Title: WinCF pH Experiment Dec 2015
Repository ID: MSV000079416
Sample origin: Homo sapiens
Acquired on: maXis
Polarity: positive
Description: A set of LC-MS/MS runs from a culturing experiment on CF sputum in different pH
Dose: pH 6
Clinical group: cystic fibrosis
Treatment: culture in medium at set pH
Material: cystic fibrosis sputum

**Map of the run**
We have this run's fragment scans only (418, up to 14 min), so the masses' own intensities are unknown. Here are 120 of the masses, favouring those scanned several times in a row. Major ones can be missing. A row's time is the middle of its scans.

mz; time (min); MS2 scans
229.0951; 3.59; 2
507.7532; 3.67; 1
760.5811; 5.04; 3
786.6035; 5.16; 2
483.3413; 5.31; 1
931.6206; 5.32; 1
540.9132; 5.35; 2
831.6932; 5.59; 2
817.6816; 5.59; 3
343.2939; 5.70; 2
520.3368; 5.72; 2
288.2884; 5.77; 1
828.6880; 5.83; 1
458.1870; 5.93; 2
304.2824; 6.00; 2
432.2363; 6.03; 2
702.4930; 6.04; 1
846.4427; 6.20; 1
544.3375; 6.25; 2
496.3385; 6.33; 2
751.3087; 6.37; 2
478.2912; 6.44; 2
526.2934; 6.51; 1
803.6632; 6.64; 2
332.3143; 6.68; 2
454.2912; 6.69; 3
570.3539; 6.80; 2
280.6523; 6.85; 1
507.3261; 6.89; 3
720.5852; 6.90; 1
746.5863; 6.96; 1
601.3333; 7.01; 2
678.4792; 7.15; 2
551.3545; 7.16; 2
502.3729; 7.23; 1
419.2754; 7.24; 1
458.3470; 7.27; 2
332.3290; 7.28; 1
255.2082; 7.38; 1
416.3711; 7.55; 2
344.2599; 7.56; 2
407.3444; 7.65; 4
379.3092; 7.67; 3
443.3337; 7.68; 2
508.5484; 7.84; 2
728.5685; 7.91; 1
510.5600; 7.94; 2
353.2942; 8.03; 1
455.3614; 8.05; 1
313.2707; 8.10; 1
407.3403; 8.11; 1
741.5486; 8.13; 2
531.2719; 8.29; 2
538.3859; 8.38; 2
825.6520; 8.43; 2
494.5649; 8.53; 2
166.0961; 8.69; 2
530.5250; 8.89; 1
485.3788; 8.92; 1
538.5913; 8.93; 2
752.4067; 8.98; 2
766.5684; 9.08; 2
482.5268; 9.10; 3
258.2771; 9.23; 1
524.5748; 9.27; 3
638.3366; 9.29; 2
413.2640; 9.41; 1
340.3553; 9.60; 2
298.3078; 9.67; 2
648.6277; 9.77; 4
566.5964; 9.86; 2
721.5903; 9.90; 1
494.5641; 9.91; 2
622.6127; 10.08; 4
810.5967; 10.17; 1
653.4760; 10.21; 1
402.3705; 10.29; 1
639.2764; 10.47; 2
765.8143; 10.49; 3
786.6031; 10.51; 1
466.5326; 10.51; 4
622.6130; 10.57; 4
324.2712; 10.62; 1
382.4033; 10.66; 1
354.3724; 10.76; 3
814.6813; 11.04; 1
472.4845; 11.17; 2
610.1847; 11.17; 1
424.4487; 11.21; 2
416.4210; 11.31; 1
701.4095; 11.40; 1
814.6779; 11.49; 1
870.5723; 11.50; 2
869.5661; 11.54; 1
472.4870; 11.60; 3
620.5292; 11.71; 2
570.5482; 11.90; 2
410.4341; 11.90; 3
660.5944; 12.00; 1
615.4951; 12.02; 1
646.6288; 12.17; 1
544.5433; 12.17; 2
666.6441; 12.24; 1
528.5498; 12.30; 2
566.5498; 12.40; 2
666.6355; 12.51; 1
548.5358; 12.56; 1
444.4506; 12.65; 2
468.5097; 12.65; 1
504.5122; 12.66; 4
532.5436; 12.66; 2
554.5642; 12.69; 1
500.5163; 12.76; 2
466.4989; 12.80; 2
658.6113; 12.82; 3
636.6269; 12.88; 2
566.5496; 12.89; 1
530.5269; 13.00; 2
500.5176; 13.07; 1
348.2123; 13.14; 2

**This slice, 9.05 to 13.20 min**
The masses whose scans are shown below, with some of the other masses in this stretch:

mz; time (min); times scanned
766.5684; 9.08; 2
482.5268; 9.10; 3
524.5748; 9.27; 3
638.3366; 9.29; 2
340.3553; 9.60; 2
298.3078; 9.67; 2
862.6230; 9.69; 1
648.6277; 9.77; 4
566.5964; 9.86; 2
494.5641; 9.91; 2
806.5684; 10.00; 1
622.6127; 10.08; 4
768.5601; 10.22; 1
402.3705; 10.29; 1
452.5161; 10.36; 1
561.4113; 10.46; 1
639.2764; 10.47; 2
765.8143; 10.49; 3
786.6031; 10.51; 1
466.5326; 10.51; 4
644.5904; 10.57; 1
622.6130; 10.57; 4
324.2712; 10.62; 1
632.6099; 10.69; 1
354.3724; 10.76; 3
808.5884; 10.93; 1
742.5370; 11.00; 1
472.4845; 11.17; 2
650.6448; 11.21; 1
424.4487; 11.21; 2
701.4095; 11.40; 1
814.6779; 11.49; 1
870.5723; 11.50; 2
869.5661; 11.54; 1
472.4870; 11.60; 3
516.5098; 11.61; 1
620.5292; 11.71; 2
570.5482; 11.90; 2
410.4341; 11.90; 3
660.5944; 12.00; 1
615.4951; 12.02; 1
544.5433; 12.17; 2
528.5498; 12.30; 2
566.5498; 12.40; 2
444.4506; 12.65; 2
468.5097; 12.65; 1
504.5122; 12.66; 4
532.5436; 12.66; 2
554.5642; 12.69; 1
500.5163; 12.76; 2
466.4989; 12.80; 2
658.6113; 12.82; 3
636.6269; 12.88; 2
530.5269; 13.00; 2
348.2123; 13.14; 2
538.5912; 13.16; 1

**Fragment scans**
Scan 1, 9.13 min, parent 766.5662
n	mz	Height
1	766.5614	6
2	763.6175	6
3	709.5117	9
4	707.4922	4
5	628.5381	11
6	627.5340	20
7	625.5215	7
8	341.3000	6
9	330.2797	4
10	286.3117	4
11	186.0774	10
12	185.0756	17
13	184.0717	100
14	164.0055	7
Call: Ion formula probably C44H81NO7P+. (p = 0.89).
Peak assignments:
709.5117: C41H74O7P+ loss of C3H7N
628.5381: C37H75NO4P+
627.5340: C41H71O4+

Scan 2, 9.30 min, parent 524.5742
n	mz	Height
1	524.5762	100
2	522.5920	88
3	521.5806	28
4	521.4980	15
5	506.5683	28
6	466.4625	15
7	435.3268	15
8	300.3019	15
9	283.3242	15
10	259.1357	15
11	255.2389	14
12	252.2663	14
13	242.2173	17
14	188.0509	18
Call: Ion formula probably C35H74NO+. Much of the strong signal is not assigned to this ion.

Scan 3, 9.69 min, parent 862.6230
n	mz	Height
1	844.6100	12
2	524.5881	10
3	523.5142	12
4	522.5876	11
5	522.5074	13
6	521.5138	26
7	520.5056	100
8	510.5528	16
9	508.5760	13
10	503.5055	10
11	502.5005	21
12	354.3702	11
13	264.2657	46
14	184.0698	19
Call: Probably Hex2Cer 34:1;O2, C46H87NO13, as [M+H]+. (p = 0.80).
Peak assignments:
844.6100: C46H86NO12+ loss of H2O
520.5056: C34H66NO2+
508.5760: C35H74N+
354.3702: C23H48NO+
264.2657: C18H34N+

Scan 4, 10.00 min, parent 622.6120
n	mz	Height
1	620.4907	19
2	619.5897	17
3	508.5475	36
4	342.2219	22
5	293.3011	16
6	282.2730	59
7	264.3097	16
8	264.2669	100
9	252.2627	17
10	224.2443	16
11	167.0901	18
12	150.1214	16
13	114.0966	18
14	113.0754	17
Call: Probably Cer 40:1;O2, C40H79NO3, as [M+H]+. Much of the strong signal is not assigned to this ion.

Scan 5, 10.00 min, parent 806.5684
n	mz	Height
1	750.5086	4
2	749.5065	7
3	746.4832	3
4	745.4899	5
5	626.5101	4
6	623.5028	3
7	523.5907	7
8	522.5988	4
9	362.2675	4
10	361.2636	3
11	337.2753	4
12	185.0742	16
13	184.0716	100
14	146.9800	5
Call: Likely formula C46H80NO8P ([M+H]+, ion C46H81NO8P+). (p = 0.92).
Peak assignments:
749.5065: C43H74O8P+ loss of C3H7N

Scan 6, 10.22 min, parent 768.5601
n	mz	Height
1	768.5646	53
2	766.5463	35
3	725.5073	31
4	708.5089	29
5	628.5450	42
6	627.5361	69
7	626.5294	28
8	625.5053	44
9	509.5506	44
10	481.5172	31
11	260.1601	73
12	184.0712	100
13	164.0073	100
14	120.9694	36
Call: No confident match or formula.

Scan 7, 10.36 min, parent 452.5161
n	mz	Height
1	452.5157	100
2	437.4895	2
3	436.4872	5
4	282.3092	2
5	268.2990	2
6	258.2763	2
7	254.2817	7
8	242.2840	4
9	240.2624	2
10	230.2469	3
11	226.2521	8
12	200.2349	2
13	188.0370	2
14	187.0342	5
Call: Ion formula probably C31H66N+.

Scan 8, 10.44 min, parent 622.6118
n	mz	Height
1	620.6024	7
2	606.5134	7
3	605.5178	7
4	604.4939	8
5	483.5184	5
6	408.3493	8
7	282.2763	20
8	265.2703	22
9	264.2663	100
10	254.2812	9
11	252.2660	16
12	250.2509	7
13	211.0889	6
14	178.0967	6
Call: The fragments point to ceramide: Cer 18:1;O2/22:0, C40H79NO3, [M+H]+.
Peak assignments:
282.2763: C18H36NO+
264.2663: C18H34N+
252.2660: C17H34N+
250.2509: C17H32N+

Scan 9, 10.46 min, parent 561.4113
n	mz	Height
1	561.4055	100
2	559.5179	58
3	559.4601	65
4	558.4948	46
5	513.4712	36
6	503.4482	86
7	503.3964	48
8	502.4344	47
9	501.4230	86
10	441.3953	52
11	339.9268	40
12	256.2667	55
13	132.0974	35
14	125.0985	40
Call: Ion formula probably C34H57O6+. Much of the strong signal is not assigned to this ion.

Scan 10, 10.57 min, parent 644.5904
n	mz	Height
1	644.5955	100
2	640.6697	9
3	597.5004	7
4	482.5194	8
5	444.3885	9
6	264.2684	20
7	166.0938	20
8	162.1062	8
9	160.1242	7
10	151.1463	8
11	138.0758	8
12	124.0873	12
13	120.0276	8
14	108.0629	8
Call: Comes out with scan 8, and together they fit one molecule, C40H79NO3, as [M+H]+ there and [M+Na]+ here. So this ion is probably C40H79NNaO3+.

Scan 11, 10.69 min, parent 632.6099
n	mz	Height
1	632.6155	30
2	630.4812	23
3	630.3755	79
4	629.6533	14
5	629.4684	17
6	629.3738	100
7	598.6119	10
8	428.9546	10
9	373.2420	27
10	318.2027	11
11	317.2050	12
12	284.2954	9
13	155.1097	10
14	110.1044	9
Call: Not annotated.

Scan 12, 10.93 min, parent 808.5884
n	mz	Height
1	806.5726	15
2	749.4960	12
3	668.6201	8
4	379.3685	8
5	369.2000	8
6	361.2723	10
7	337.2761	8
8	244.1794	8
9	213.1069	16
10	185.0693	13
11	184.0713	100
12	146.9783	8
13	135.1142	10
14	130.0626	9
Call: No annotation.

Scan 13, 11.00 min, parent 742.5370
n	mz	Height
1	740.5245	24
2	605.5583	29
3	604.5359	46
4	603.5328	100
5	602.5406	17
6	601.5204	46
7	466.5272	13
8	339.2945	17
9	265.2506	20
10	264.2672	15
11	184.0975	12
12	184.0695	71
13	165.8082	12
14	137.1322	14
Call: Ion formula probably C41H77NO8P+. (p = 0.84).
Peak assignments:
603.5328: C39H71O4+
601.5204: C39H69O4+
265.2506: C18H33O+
264.2672: C18H34N+
137.1322: C10H17+

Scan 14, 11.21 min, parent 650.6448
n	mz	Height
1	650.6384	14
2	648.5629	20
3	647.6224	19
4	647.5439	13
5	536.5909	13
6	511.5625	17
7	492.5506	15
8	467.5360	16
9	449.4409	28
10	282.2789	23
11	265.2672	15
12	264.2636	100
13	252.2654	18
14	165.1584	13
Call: Ion formula probably C42H84NO3+. A better scan would help confirm this. Much of the strong signal is not assigned to this ion.

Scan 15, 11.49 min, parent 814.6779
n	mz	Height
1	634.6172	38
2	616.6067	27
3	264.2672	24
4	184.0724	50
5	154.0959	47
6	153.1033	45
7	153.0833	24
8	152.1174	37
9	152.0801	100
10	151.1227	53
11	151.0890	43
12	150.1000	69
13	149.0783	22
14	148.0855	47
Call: Neutral losses: C6H12O6 to 634.6172. Small ions: 151.1227 C9H15N2+.

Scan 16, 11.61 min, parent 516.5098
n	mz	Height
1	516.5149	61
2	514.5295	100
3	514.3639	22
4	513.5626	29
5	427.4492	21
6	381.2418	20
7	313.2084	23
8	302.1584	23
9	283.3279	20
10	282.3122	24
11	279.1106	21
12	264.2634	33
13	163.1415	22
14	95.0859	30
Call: Small ions: 95.0859 C7H11+.

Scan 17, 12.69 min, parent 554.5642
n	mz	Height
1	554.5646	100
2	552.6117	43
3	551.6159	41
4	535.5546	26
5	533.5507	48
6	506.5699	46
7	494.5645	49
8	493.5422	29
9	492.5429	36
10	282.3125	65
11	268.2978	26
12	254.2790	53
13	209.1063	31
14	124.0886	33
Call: No confident match or formula.

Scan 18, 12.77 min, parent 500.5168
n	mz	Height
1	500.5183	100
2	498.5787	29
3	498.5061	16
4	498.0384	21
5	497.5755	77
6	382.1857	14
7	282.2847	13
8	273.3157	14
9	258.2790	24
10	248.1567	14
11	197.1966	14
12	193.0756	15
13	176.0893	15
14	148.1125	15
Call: Small ions: 148.1125 C10H14N+.

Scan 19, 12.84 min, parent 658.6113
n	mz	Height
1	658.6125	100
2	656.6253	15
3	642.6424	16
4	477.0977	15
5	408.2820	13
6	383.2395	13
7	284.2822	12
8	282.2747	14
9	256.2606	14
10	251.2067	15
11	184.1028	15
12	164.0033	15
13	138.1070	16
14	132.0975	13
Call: Ion formula probably C41H81NNaO3+. Another ion of the same compound would help confirm this. Much of the strong signal is not assigned to this ion.

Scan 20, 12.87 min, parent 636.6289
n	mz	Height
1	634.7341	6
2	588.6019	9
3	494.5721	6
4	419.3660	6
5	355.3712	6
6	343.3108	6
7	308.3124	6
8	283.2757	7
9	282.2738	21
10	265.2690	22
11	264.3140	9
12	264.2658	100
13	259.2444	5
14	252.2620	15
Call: A weak lead: Cer 41:1;O2, C41H81NO3, [M+H]+. (p = 0.52).
Peak assignments:
588.6019: C40H78NO+ loss of CH4O2
264.2658: C18H34N+

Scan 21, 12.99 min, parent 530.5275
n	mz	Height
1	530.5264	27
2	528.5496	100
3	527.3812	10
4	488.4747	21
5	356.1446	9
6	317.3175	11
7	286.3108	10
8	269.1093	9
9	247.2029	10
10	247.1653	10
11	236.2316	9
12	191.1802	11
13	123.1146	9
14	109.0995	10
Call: Ion formula probably C36H68NO+. A better scan would help confirm this.

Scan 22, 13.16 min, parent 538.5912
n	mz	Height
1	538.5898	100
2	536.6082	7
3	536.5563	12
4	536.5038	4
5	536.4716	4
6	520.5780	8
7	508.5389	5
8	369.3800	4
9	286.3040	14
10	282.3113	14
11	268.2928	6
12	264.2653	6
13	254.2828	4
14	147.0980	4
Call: Ion formula probably C36H76NO+. A better scan would help confirm this.

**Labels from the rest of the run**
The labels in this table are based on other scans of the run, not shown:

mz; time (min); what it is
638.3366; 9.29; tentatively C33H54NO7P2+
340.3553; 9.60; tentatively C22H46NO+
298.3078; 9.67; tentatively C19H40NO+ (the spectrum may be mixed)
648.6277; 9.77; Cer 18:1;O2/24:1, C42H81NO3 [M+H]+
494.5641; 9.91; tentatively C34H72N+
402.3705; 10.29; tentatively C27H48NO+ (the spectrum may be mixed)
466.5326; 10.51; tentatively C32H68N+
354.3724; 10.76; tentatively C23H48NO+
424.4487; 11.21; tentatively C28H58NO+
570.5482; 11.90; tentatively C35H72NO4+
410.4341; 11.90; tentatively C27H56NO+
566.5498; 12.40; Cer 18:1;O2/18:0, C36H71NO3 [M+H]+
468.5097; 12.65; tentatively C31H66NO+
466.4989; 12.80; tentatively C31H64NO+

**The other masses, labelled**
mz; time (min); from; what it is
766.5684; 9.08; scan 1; tentatively C44H81NO7P+
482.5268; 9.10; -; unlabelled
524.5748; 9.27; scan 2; tentatively C35H74NO+ (the spectrum may be mixed)
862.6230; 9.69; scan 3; likely Hex2Cer 34:1;O2, C46H87NO13 [M+H]+
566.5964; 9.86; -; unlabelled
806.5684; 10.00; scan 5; probably C46H80NO8P [M+H]+
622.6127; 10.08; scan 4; likely Cer 40:1;O2, C40H79NO3 [M+H]+ (the spectrum may be mixed)
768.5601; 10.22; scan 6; unlabelled
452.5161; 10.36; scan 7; tentatively C31H66N+
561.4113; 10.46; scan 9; tentatively C34H57O6+ (the spectrum may be mixed)
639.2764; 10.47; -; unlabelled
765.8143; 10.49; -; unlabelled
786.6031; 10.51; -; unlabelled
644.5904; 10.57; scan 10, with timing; probably [M+Na]+ of the molecule that gives 622.6130 (Cer 18:1;O2/22:0)
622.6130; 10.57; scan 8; Cer 18:1;O2/22:0, C40H79NO3 [M+H]+
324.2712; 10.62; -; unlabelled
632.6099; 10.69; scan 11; unlabelled
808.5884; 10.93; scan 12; unlabelled
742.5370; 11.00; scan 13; tentatively C41H77NO8P+
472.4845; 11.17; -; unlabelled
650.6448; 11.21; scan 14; tentatively C42H84NO3+ (the spectrum may be mixed)
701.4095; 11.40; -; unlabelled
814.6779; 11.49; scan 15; unlabelled
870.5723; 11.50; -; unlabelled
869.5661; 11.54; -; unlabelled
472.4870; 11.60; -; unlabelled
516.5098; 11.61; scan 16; unlabelled
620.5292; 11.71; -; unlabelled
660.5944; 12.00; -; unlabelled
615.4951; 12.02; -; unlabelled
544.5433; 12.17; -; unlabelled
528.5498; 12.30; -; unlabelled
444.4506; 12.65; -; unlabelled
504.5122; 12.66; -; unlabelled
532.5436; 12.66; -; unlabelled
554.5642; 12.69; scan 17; unlabelled
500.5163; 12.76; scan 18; unlabelled
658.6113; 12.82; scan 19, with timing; probably [M+Na]+ of the molecule that gives 636.6269 (tentatively Cer 41:1;O2)
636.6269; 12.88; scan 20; tentatively Cer 41:1;O2, C41H81NO3 [M+H]+
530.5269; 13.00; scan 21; tentatively C36H68NO+
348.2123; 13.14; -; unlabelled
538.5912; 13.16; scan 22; tentatively C36H76NO+

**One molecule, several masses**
- At 10.57 min, 2 masses probably come from one molecule, Cer 18:1;O2/22:0 (C40H79NO3): 622.6130 [M+H]+ and 644.5904 [M+Na]+.
- At 12.88 min, 2 masses probably come from one molecule, tentatively Cer 41:1;O2 (C41H81NO3): 636.6269 [M+H]+ and 658.6113 [M+Na]+.